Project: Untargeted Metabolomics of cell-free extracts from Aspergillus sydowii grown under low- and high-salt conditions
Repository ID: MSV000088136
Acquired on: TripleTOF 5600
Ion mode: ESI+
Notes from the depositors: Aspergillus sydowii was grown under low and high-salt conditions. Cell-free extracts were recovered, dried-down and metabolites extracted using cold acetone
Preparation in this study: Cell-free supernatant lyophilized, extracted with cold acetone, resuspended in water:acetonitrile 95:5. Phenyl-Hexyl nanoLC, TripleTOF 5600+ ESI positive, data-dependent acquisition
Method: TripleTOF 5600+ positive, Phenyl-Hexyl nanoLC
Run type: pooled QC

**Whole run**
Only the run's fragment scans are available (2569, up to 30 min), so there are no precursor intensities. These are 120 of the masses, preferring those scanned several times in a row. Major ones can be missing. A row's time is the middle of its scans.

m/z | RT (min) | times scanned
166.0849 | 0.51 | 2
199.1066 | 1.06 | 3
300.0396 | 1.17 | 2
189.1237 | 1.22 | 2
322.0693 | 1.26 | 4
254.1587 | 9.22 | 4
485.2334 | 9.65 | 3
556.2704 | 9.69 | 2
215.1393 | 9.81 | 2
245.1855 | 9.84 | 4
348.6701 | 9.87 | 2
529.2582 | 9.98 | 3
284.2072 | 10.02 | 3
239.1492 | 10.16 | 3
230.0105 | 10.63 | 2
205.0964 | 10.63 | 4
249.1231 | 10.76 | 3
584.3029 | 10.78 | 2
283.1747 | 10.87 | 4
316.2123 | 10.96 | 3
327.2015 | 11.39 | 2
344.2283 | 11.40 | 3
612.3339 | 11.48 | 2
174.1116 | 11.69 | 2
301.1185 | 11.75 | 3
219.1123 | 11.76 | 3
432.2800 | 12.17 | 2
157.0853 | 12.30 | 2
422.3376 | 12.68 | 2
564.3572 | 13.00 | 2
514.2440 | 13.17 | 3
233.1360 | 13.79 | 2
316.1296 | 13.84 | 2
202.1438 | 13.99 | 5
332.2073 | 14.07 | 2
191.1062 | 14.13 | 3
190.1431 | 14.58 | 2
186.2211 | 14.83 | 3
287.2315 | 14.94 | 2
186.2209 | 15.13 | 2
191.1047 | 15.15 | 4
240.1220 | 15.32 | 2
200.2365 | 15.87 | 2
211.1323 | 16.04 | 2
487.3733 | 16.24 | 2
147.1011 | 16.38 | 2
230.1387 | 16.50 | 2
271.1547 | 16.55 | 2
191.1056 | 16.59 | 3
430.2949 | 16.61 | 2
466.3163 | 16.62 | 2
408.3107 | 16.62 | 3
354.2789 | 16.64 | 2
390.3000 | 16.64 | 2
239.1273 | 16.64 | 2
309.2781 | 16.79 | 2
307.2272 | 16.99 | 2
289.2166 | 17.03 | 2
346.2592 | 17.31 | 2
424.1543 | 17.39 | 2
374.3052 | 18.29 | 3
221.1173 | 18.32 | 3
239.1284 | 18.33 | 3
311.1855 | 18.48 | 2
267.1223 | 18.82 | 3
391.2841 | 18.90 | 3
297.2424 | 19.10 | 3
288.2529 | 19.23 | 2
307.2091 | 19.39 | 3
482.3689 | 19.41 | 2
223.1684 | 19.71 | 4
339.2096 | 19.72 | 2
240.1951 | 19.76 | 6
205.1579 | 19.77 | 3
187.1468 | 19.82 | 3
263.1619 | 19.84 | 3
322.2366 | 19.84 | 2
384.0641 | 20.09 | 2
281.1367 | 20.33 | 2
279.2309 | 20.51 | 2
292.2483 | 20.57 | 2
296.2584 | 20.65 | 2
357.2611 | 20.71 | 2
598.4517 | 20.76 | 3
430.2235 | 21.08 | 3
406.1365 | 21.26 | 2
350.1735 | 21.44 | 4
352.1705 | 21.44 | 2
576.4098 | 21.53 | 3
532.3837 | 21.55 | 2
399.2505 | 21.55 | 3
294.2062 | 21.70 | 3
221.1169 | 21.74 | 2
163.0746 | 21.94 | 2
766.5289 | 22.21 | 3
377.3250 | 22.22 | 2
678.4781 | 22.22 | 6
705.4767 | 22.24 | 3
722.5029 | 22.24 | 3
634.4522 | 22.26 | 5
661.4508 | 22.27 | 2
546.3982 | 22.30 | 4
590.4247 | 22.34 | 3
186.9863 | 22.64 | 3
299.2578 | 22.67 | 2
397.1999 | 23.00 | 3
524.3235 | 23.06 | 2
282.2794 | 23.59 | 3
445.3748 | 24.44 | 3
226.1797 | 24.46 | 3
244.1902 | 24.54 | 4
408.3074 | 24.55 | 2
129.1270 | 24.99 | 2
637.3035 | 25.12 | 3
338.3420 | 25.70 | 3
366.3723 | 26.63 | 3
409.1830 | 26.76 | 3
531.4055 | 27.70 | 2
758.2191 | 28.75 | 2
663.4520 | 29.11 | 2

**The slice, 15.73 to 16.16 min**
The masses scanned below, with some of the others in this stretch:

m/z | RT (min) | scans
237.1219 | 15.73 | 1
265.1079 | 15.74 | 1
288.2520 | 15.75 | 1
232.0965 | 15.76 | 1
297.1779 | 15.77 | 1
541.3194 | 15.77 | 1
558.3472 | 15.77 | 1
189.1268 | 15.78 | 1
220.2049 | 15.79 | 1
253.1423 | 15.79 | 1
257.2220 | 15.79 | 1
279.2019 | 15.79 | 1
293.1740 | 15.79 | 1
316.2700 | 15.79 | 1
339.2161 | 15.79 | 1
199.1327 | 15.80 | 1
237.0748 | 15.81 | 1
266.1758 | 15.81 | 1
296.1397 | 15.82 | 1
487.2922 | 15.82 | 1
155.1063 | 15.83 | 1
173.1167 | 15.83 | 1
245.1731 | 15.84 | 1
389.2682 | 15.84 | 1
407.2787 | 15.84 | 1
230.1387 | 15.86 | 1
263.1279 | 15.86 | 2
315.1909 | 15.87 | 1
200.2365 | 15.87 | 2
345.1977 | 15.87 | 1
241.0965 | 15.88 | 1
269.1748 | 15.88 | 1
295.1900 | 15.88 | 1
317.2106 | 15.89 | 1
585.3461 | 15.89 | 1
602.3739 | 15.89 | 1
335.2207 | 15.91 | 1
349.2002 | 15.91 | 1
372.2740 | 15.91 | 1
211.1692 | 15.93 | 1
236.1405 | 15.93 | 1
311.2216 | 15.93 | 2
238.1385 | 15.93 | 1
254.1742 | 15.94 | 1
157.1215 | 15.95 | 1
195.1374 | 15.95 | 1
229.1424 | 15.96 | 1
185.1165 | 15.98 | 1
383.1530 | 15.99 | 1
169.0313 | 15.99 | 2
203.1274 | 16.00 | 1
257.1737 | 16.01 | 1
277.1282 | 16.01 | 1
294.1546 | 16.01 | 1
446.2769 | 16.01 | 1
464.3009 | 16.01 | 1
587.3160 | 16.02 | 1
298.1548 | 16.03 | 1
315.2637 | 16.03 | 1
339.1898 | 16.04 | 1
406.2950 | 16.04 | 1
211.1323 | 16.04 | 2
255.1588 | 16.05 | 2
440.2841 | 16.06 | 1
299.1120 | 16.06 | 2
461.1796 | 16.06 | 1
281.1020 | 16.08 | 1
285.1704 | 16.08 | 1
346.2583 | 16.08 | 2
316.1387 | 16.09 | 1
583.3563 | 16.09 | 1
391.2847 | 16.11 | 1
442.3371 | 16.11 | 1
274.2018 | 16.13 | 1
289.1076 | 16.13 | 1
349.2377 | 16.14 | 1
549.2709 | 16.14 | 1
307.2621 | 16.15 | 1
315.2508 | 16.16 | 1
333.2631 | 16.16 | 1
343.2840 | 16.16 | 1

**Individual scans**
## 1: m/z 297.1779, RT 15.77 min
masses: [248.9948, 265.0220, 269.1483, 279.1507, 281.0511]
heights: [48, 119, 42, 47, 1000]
Reads as siloxane background ion. (p = 0.95)

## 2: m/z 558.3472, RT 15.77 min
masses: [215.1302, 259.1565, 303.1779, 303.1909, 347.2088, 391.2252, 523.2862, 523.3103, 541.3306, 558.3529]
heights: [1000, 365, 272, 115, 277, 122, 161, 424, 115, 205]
Losses from the precursor: H2O + NH3 to 523.3103. C25H52NO12+; most likely C25H48O12 as [M+NH4]+. No structure assigned. This scan alone may not settle the call. (p = 0.93).
Structure candidates for C25H48O12 [M+NH4]+, most likely first:
O=C(O)CCCCCCCC(=O)OCCOCCOCCOCCOCCOCCOCCOCCO (in silico), p=11%
O=C(CCCCCCCC(=O)OCCOCCOCCOCCO)OCCOCCOCCOCCO (in silico), p=8%
other, p=81%

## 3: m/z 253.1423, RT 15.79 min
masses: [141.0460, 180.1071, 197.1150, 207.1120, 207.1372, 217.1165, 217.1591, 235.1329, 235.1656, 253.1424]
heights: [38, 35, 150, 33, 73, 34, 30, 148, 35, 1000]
Losses from the precursor: H2O to 235.1329, CH2O2 to 207.1372. Ion formula probably C14H21O4+.

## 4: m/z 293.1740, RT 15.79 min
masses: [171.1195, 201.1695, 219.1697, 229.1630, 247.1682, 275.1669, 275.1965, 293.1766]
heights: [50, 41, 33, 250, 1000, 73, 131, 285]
Losses from the precursor: CH2O2 to 247.1682. C17H25O4+; most likely C17H24O4 as [M+H]+. No structure assigned. (p = 0.72)

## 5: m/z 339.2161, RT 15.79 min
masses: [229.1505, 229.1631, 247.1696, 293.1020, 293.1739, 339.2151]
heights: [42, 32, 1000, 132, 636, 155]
Losses from the precursor: C2H6O to 293.1739. C19H31O5+; most likely C19H30O5 as [M+H]+. No structure assigned. (p = 0.71)

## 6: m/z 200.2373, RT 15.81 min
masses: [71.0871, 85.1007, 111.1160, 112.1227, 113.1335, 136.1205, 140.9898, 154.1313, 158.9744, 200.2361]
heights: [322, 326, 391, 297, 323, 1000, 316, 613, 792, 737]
Ion formula probably C13H30N+.

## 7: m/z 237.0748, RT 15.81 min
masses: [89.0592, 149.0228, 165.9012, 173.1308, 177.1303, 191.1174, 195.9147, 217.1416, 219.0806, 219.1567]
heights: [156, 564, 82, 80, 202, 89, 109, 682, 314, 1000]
Ion formula probably C12H13O5+. This spectrum alone may not be enough to confirm it.

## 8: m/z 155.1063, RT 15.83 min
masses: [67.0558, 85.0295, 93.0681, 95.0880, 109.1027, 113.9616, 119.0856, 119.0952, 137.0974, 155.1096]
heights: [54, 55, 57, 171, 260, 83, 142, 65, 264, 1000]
Losses from the precursor: H2O to 137.0974, 2 H2O to 119.0856. Low-mass fragments fit 109.1027 C8H13+, 85.0295 C4H5O2+, 67.0558 C5H7+.

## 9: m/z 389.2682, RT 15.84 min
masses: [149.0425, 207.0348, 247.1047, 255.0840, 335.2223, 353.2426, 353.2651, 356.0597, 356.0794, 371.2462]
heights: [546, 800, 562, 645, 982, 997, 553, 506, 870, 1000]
Ion formula probably C24H37O4+. This spectrum alone may not be enough to confirm it. Some main peaks are unassigned, so the spectrum may be mixed.

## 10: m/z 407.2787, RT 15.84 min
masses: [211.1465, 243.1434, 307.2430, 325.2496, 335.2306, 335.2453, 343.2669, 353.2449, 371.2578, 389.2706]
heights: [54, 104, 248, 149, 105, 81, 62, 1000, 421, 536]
Losses from the precursor: H2O to 389.2706, 2 H2O to 371.2578. Tentatively 3-alpha-7-beta-12-keto, CC(CCC(=O)O)C1CCC2C3C(O)CC4CC(O)CCC4(C)C3CC(=O)C12C (C24H38O5, [M+H]+). (p = 0.52).
Structure candidates for C24H38O5 [M+H]+, most likely first:
3-alpha-7-beta-12-keto, CC(CCC(=O)O)C1CCC2C3C(O)CC4CC(O)CCC4(C)C3CC(=O)C12C, p=52%
3alpha,12beta-Dihydroxy-11-oxo-5beta-cholan-24-oic Acid, CC(CCC(=O)O)C1CCC2C3CCC4CC(O)CCC4(C)C3C(=O)C(O)C12C, p=4%
3alpha,9alpha-Dihydroxy-11-oxo-5beta-cholan-24-oic Acid, CC(CCC(=O)O)C1CCC2C3CCC4CC(O)CCC4(C)C3(O)C(=O)CC12C, p=3%
CC(CCC(=O)O)C1CCC2C3C(O)C(=O)C4CC(O)CCC4(C)C3CCC12C, p=3%
other, p=38%

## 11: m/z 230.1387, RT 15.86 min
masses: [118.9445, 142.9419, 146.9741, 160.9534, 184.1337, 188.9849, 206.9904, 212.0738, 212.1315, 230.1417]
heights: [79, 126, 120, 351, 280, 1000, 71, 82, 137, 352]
Losses from the precursor: CH2O2 to 184.1337. Ion formula probably C11H20NO4+. Some main peaks are unassigned, so the spectrum may be mixed.

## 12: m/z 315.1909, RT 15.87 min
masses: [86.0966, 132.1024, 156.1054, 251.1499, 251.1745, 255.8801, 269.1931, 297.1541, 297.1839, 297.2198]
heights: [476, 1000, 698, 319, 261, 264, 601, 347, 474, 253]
Losses from the precursor: H2O to 297.1839, CH2O2 + H2O to 251.1745. Ion formula probably C15H27N2O5+. This scan alone may not settle the call.

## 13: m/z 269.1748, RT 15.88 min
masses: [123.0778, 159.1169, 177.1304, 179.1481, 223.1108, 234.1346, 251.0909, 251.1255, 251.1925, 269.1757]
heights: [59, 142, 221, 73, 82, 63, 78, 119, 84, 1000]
Ion formula probably C15H25O4+.

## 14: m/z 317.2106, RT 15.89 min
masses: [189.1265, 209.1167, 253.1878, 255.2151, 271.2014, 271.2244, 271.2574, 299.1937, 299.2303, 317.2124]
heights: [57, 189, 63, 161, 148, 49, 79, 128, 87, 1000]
Ion formula probably C20H29O3+.

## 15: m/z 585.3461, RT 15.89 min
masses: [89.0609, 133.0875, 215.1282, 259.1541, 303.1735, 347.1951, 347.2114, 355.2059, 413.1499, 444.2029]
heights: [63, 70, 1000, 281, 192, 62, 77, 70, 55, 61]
C27H53O13+; most likely C27H52O13 as [M+H]+. No structure assigned. This scan alone may not settle the call. (p = 0.88).
Structure candidates for C27H52O13 [M+H]+, most likely first:
O=C(O)CCCCCCCC(=O)OCCOCCOCCOCCOCCOCCOCCOCCOCCO (in silico), p=7%
O=C(CCCCCCCC(=O)OCCOCCOCCOCCOCCO)OCCOCCOCCOCCO (in silico), p=7%
other, p=86%

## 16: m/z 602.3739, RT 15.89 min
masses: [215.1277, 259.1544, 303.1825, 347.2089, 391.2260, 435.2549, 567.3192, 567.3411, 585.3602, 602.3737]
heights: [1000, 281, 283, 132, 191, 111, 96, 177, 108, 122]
Comes out with scan 15, and the two masses fit one molecule, C27H52O13, as [M+H]+ there and [M+NH4]+ here. The ion is then C27H56NO13+.

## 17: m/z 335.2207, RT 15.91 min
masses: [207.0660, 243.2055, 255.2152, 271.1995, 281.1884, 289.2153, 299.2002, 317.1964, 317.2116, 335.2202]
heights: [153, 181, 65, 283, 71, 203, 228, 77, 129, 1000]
Losses from the precursor: H2O to 317.2116, 2 H2O to 299.2002, CH2O2 to 289.2153, 3 H2O to 281.1884. C20H31O4+; most likely C20H30O4 as [M+H]+. No structure assigned.

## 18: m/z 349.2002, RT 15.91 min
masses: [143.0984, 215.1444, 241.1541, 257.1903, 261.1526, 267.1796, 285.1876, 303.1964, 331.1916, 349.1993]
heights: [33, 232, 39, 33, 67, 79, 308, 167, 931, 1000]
Losses from the precursor: H2O to 331.1916, CH2O2 to 303.1964, CH2O2 + H2O to 285.1876. C20H29O5+; most likely C20H28O5 as [M+H]+. No structure assigned. (p = 0.84)

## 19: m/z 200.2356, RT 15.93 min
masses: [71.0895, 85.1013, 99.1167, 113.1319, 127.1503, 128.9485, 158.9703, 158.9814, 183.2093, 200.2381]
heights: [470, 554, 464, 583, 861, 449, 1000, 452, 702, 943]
Losses from the precursor: NH3 to 183.2093. The ion is C13H30N+.

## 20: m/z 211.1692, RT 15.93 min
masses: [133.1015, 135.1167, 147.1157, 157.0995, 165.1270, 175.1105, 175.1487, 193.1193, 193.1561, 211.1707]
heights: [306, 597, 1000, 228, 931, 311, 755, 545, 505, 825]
Losses from the precursor: 2 H2O to 175.1487, C2H6O to 165.1270. C13H23O2+; most likely C13H22O2 as [M+H]+. No structure assigned. (p = 0.78)

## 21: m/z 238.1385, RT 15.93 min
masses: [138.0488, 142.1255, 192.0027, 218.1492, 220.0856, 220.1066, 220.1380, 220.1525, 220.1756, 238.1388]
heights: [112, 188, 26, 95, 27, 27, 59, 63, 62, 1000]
No annotation.

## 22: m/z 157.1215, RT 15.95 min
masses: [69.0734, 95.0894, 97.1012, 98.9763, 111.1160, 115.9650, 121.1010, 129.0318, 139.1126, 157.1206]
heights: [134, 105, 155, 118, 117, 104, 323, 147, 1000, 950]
Losses from the precursor: H2O to 139.1126, 2 H2O to 121.1010, CH2O2 to 111.1160, C2H4O2 to 97.1012. Low-mass fragments fit 111.1160 C8H15+, 97.1012 C7H13+. Candidate ion formulas, none certain: C9H17O2+ 0.92. If right, neutral C9H16O2, [M+H]+.

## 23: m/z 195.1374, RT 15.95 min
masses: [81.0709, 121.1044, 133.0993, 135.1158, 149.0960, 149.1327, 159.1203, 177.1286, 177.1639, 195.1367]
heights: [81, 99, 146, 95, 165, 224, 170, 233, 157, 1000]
Losses from the precursor: H2O to 177.1286, CH2O2 to 149.1327, C2H6O to 149.0960, C2H4O2 to 135.1158. C12H19O2+; most likely C12H18O2 as [M+H]+. No structure assigned.

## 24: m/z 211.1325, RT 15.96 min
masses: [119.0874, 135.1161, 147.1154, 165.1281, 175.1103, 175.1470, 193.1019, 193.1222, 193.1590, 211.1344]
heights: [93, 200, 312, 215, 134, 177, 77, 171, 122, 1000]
Losses from the precursor: H2O to 193.1222, CH2O2 to 165.1281. The ion is C12H19O3+. This scan alone may not settle the call.

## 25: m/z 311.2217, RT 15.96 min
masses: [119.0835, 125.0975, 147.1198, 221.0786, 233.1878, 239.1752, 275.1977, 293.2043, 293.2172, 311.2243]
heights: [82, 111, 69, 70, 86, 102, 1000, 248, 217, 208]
C18H31O4+; most likely C18H30O4 as [M+H]+. No structure assigned.

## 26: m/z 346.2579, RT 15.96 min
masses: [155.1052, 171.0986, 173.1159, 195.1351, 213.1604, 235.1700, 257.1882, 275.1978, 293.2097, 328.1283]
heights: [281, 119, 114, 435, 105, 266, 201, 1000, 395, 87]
The ion is C18H36NO5+.

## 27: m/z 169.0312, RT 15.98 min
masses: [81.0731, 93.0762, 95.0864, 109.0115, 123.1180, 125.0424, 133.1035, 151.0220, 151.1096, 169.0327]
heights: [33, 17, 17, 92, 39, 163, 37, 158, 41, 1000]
C8H9O2S+; most likely C8H8O2S as [M+H]+. No structure assigned. (p = 0.96).
Structure candidates for C8H8O2S [M+H]+, most likely first:
4-methylsulfanylbenzoic acid, CSc1ccc(C(=O)O)cc1, p=10%
5,6-dihydro-4H-cyclopenta[b]thiophene-2-carboxylic acid, O=C(O)c1cc2c(s1)CCC2, p=5%
other, p=85%

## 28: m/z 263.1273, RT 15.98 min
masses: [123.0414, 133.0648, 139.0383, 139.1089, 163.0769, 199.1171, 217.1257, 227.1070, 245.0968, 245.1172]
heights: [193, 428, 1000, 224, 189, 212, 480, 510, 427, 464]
Losses from the precursor: H2O to 245.1172, 2 H2O to 227.1070.

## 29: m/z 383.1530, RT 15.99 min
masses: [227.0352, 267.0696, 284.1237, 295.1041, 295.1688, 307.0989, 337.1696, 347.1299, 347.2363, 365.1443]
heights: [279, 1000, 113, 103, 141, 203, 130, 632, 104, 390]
Losses from the precursor: H2O to 365.1443. Candidate ion formulas, none certain: C20H23N4O2S+ 0.18.

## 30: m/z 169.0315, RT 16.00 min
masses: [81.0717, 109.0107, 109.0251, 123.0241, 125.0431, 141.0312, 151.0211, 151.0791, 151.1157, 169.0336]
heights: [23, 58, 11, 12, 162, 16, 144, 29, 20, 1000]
C8H9O2S+; most likely C8H8O2S as [M+H]+. No structure assigned. (p = 0.95).
Structure candidates for C8H8O2S [M+H]+, most likely first:
4-methylsulfanylbenzoic acid, CSc1ccc(C(=O)O)cc1, p=10%
5,6-dihydro-4H-cyclopenta[b]thiophene-2-carboxylic acid, O=C(O)c1cc2c(s1)CCC2, p=5%
other, p=85%

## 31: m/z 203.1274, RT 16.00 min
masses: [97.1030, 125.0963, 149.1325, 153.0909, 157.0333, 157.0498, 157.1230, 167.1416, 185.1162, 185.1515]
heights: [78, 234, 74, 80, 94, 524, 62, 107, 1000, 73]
C10H19O4+; most likely C10H18O4 as [M+H]+. No structure assigned. (p = 0.96).
Structure candidates for C10H18O4 [M+H]+, most likely first:
COC(=O)CCCCCCCC(=O)O, p=34%
Sebacic acid, O=C(O)CCCCCCCCC(=O)O, p=6%
other, p=60%

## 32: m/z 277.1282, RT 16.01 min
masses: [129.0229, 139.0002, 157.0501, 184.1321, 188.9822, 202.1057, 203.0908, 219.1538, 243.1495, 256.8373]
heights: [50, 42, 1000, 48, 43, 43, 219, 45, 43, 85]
The ion is C12H21O7+. Another ion of the same compound would help confirm this. (p = 0.97)

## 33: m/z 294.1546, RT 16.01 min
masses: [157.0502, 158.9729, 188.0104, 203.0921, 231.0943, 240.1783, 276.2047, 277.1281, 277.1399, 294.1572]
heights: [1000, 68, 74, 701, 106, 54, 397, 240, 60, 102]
Losses from the precursor: NH3 to 277.1281, C3H9NO2 to 203.0921. Tentatively Triethyl citrate, CCOC(=O)CC(O)(CC(=O)OCC)C(=O)OCC (C12H20O7, [M+NH4]+). (p = 0.66). Class: Carboxylic acids and derivatives.
Structure candidates for C12H20O7 [M+NH4]+, most likely first:
Triethyl citrate, CCOC(=O)CC(O)(CC(=O)OCC)C(=O)OCC, p=66%
2,5-diethoxy-3-ethoxycarbonyl-5-oxopentanoic acid, CCOC(=O)CC(C(=O)OCC)C(OCC)C(=O)O, p=5%
diethyl 2-(2-ethoxy-2-oxoethoxy)butanedioate, CCOC(=O)COC(CC(=O)OCC)C(=O)OCC, p=3%
diethyl 2-(1-ethoxy-1-oxopropan-2-yl)oxypropanedioate, CCOC(=O)C(C)OC(C(=O)OCC)C(=O)OCC, p=3%
diethyl 3-hydroxy-3-(2-methoxyacetyl)pentanedioate, CCOC(=O)CC(O)(CC(=O)OCC)C(=O)COC, p=3%
other, p=20%

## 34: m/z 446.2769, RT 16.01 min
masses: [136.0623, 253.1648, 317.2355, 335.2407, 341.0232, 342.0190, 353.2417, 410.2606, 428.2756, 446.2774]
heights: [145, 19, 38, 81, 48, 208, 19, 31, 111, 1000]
Losses from the precursor: 2 H2O to 410.2606, C5H7NO3 to 317.2355.

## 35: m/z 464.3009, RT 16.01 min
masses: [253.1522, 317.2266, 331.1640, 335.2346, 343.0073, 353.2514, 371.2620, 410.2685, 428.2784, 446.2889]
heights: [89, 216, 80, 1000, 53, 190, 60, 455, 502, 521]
Losses from the precursor: H2O to 446.2889, 2 H2O to 428.2784, 3 H2O to 410.2685. Tentatively 7-oxo-glycodeoxycholate, CC(CCC(=O)NCC(=O)O)C1CCC2C3C(=O)CC4CC(O)CCC4(C)C3CC(O)C12C (C26H41NO6, [M+H]+). (p = 0.55).
Structure candidates for C26H41NO6 [M+H]+, most likely first:
7-oxo-glycodeoxycholate, CC(CCC(=O)NCC(=O)O)C1CCC2C3C(=O)CC4CC(O)CCC4(C)C3CC(O)C12C, p=55%
other, p=45%

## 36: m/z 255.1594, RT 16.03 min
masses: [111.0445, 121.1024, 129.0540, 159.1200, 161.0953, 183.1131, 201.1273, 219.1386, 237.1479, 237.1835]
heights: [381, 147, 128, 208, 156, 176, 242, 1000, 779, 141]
C14H23O4+; most likely C14H22O4 as [M+H]+. No structure assigned. (p = 0.84)

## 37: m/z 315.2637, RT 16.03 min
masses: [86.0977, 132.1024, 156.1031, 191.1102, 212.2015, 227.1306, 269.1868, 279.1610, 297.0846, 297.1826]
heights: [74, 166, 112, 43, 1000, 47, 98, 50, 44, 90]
Ion formula probably C17H35N2O3+. (p = 0.60).
Structure candidates, most likely first:
2-[3-(decanoylamino)propyl-dimethylazaniumyl]acetate, CCCCCCCCCC(=O)NCCC[N+](C)(C)CC(=O)[O-] as [M+H]+, p=20%
carboxymethyl-[3-(decanoylamino)propyl]-dimethylazanium, CCCCCCCCCC(=O)NCCC[N+](C)(C)CC(=O)O as [M]+, p=6%
other, p=74%

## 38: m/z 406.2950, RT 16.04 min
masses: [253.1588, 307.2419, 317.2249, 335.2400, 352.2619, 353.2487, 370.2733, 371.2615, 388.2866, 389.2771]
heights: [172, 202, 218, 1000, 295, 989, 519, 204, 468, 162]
The ion is C24H40NO4+. (p = 1.00) Class: Steroids and steroid derivatives.

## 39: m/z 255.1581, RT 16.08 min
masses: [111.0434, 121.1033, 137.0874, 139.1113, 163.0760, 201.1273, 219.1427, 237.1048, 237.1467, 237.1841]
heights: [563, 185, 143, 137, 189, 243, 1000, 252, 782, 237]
Losses from the precursor: 3 H2O to 201.1273.

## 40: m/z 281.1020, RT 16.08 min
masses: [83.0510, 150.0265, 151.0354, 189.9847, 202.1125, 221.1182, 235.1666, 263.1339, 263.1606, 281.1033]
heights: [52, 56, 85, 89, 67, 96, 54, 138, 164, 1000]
The ion is C14H17O6+. Another ion of the same compound would help confirm this.

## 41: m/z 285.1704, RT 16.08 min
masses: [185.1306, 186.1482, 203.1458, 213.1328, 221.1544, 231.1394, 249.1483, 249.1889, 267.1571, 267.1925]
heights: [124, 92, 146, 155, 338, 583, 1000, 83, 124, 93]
Losses from the precursor: 3 H2O to 231.1394, CH2O2 + H2O to 221.1544. C15H25O5+; most likely C15H24O5 as [M+H]+. No structure assigned. This scan alone may not settle the call. (p = 0.77)

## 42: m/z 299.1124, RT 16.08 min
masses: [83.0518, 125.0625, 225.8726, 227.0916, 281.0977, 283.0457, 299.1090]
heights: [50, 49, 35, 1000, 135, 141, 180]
Appears at about the same time as scan 33, and together they fit one molecule, C12H20O7, as [M+NH4]+ there and [M+Na]+ here. Without that clue: Ion formula probably C14H19O7+. Another ion of the same compound would help confirm this. (p = 0.72)

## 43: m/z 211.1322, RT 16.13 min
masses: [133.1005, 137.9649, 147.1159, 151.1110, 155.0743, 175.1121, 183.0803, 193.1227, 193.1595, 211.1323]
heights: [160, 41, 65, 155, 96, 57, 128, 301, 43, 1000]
The ion is C12H19O3+. (p = 1.00)

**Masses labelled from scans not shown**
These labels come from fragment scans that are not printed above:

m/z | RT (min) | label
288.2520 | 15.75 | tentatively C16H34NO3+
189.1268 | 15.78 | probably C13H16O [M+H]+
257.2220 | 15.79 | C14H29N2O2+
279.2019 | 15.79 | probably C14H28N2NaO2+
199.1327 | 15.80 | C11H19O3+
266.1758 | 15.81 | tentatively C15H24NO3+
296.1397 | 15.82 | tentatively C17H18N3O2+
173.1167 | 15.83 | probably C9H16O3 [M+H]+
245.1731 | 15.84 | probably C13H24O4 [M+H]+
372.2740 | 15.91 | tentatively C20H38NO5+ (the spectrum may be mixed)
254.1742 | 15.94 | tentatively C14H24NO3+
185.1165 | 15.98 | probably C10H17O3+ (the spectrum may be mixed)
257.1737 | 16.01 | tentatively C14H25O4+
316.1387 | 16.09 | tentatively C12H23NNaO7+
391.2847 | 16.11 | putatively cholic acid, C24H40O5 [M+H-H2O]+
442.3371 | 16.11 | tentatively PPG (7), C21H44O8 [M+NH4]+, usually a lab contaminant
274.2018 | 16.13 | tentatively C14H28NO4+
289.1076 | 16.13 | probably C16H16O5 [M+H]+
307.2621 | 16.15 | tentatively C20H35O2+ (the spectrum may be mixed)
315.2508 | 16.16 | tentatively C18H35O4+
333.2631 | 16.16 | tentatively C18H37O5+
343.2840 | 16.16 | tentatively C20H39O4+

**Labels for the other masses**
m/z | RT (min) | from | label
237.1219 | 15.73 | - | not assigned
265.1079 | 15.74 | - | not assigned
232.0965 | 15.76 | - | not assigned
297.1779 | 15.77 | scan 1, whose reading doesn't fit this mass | not assigned
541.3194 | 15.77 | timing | probably [M+H]+ of the molecule that gives 558.3472 (C25H48O12)
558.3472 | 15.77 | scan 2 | probably C25H48O12 [M+NH4]+
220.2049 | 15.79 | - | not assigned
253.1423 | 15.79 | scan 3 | tentatively C14H21O4+
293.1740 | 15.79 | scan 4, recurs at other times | probably C17H24O4 [M+H]+ (perhaps background, or a peak's tail)
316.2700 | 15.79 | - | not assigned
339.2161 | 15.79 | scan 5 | probably C19H30O5 [M+H]+
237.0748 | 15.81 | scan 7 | tentatively C12H13O5+
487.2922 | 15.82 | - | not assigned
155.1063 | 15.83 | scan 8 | not assigned
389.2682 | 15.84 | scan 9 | tentatively C24H37O4+ (the spectrum may be mixed)
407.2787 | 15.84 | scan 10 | tentatively 3-alpha-7-beta-12-keto, C24H38O5 [M+H]+
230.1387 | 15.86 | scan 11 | tentatively C11H20NO4+ (the spectrum may be mixed)
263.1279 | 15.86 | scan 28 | not assigned
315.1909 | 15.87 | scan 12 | tentatively C15H27N2O5+
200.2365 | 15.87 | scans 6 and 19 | tentatively C13H30N+
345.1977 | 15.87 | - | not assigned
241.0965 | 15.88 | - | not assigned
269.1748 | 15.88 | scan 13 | tentatively C15H25O4+
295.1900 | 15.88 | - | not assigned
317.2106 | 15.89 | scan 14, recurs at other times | tentatively C20H29O3+ (perhaps background, or a peak's tail)
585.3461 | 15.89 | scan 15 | probably C27H52O13 [M+H]+
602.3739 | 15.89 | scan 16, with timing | probably [M+NH4]+ of the molecule that gives 585.3461 (C27H52O13)
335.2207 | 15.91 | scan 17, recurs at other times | probably C20H30O4 [M+H]+ (perhaps background, or a peak's tail)
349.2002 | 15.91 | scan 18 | probably C20H28O5 [M+H]+
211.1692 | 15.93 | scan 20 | probably C13H22O2 [M+H]+
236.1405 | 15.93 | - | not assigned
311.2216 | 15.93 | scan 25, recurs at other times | probably C18H30O4 [M+H]+ (perhaps background, or a peak's tail)
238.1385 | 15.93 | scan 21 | not assigned
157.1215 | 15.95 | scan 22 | not assigned
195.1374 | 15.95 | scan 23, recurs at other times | probably C12H18O2 [M+H]+ (perhaps background, or a peak's tail)
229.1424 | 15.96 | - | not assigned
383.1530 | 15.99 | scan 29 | not assigned
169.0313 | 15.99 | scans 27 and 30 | probably C8H8O2S [M+H]+
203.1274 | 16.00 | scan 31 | probably C10H18O4 [M+H]+
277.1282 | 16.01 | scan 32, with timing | probably [M+H]+ of the molecule that gives 294.1546 (tentatively Triethyl citrate), usually a lab contaminant
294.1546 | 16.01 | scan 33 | tentatively Triethyl citrate, C12H20O7 [M+NH4]+, usually a lab contaminant
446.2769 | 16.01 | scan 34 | not assigned
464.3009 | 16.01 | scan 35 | tentatively 7-oxo-glycodeoxycholate, C26H41NO6 [M+H]+
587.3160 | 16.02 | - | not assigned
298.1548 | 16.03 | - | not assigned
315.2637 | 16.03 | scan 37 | tentatively C17H35N2O3+
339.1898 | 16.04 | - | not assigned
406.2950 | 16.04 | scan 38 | C24H40NO4+
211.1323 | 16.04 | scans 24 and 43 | probably C12H19O3+
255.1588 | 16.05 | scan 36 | probably C14H22O4 [M+H]+
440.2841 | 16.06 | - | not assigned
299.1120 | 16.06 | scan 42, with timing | tentatively C14H19O7+, though it may just be [M+Na]+ of the molecule that gives 294.1546 (tentatively Triethyl citrate), usually a lab contaminant
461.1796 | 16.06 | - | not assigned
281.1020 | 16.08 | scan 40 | probably C14H17O6+
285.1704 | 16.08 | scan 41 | probably C15H24O5 [M+H]+
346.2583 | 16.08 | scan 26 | probably C18H36NO5+
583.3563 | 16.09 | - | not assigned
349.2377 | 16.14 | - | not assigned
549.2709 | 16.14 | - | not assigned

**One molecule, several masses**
- At 15.77 min, 2 masses probably come from one molecule, C25H48O12: 558.3472 [M+NH4]+ and 541.3194 [M+H]+.
- At 15.89 min, 2 masses probably come from one molecule, C27H52O13: 585.3461 [M+H]+ and 602.3739 [M+NH4]+.
- At 16.01 min, 2 masses probably come from one molecule, tentatively Triethyl citrate (C12H20O7), usually a lab contaminant: 294.1546 [M+NH4]+ and 277.1282 [M+H]+.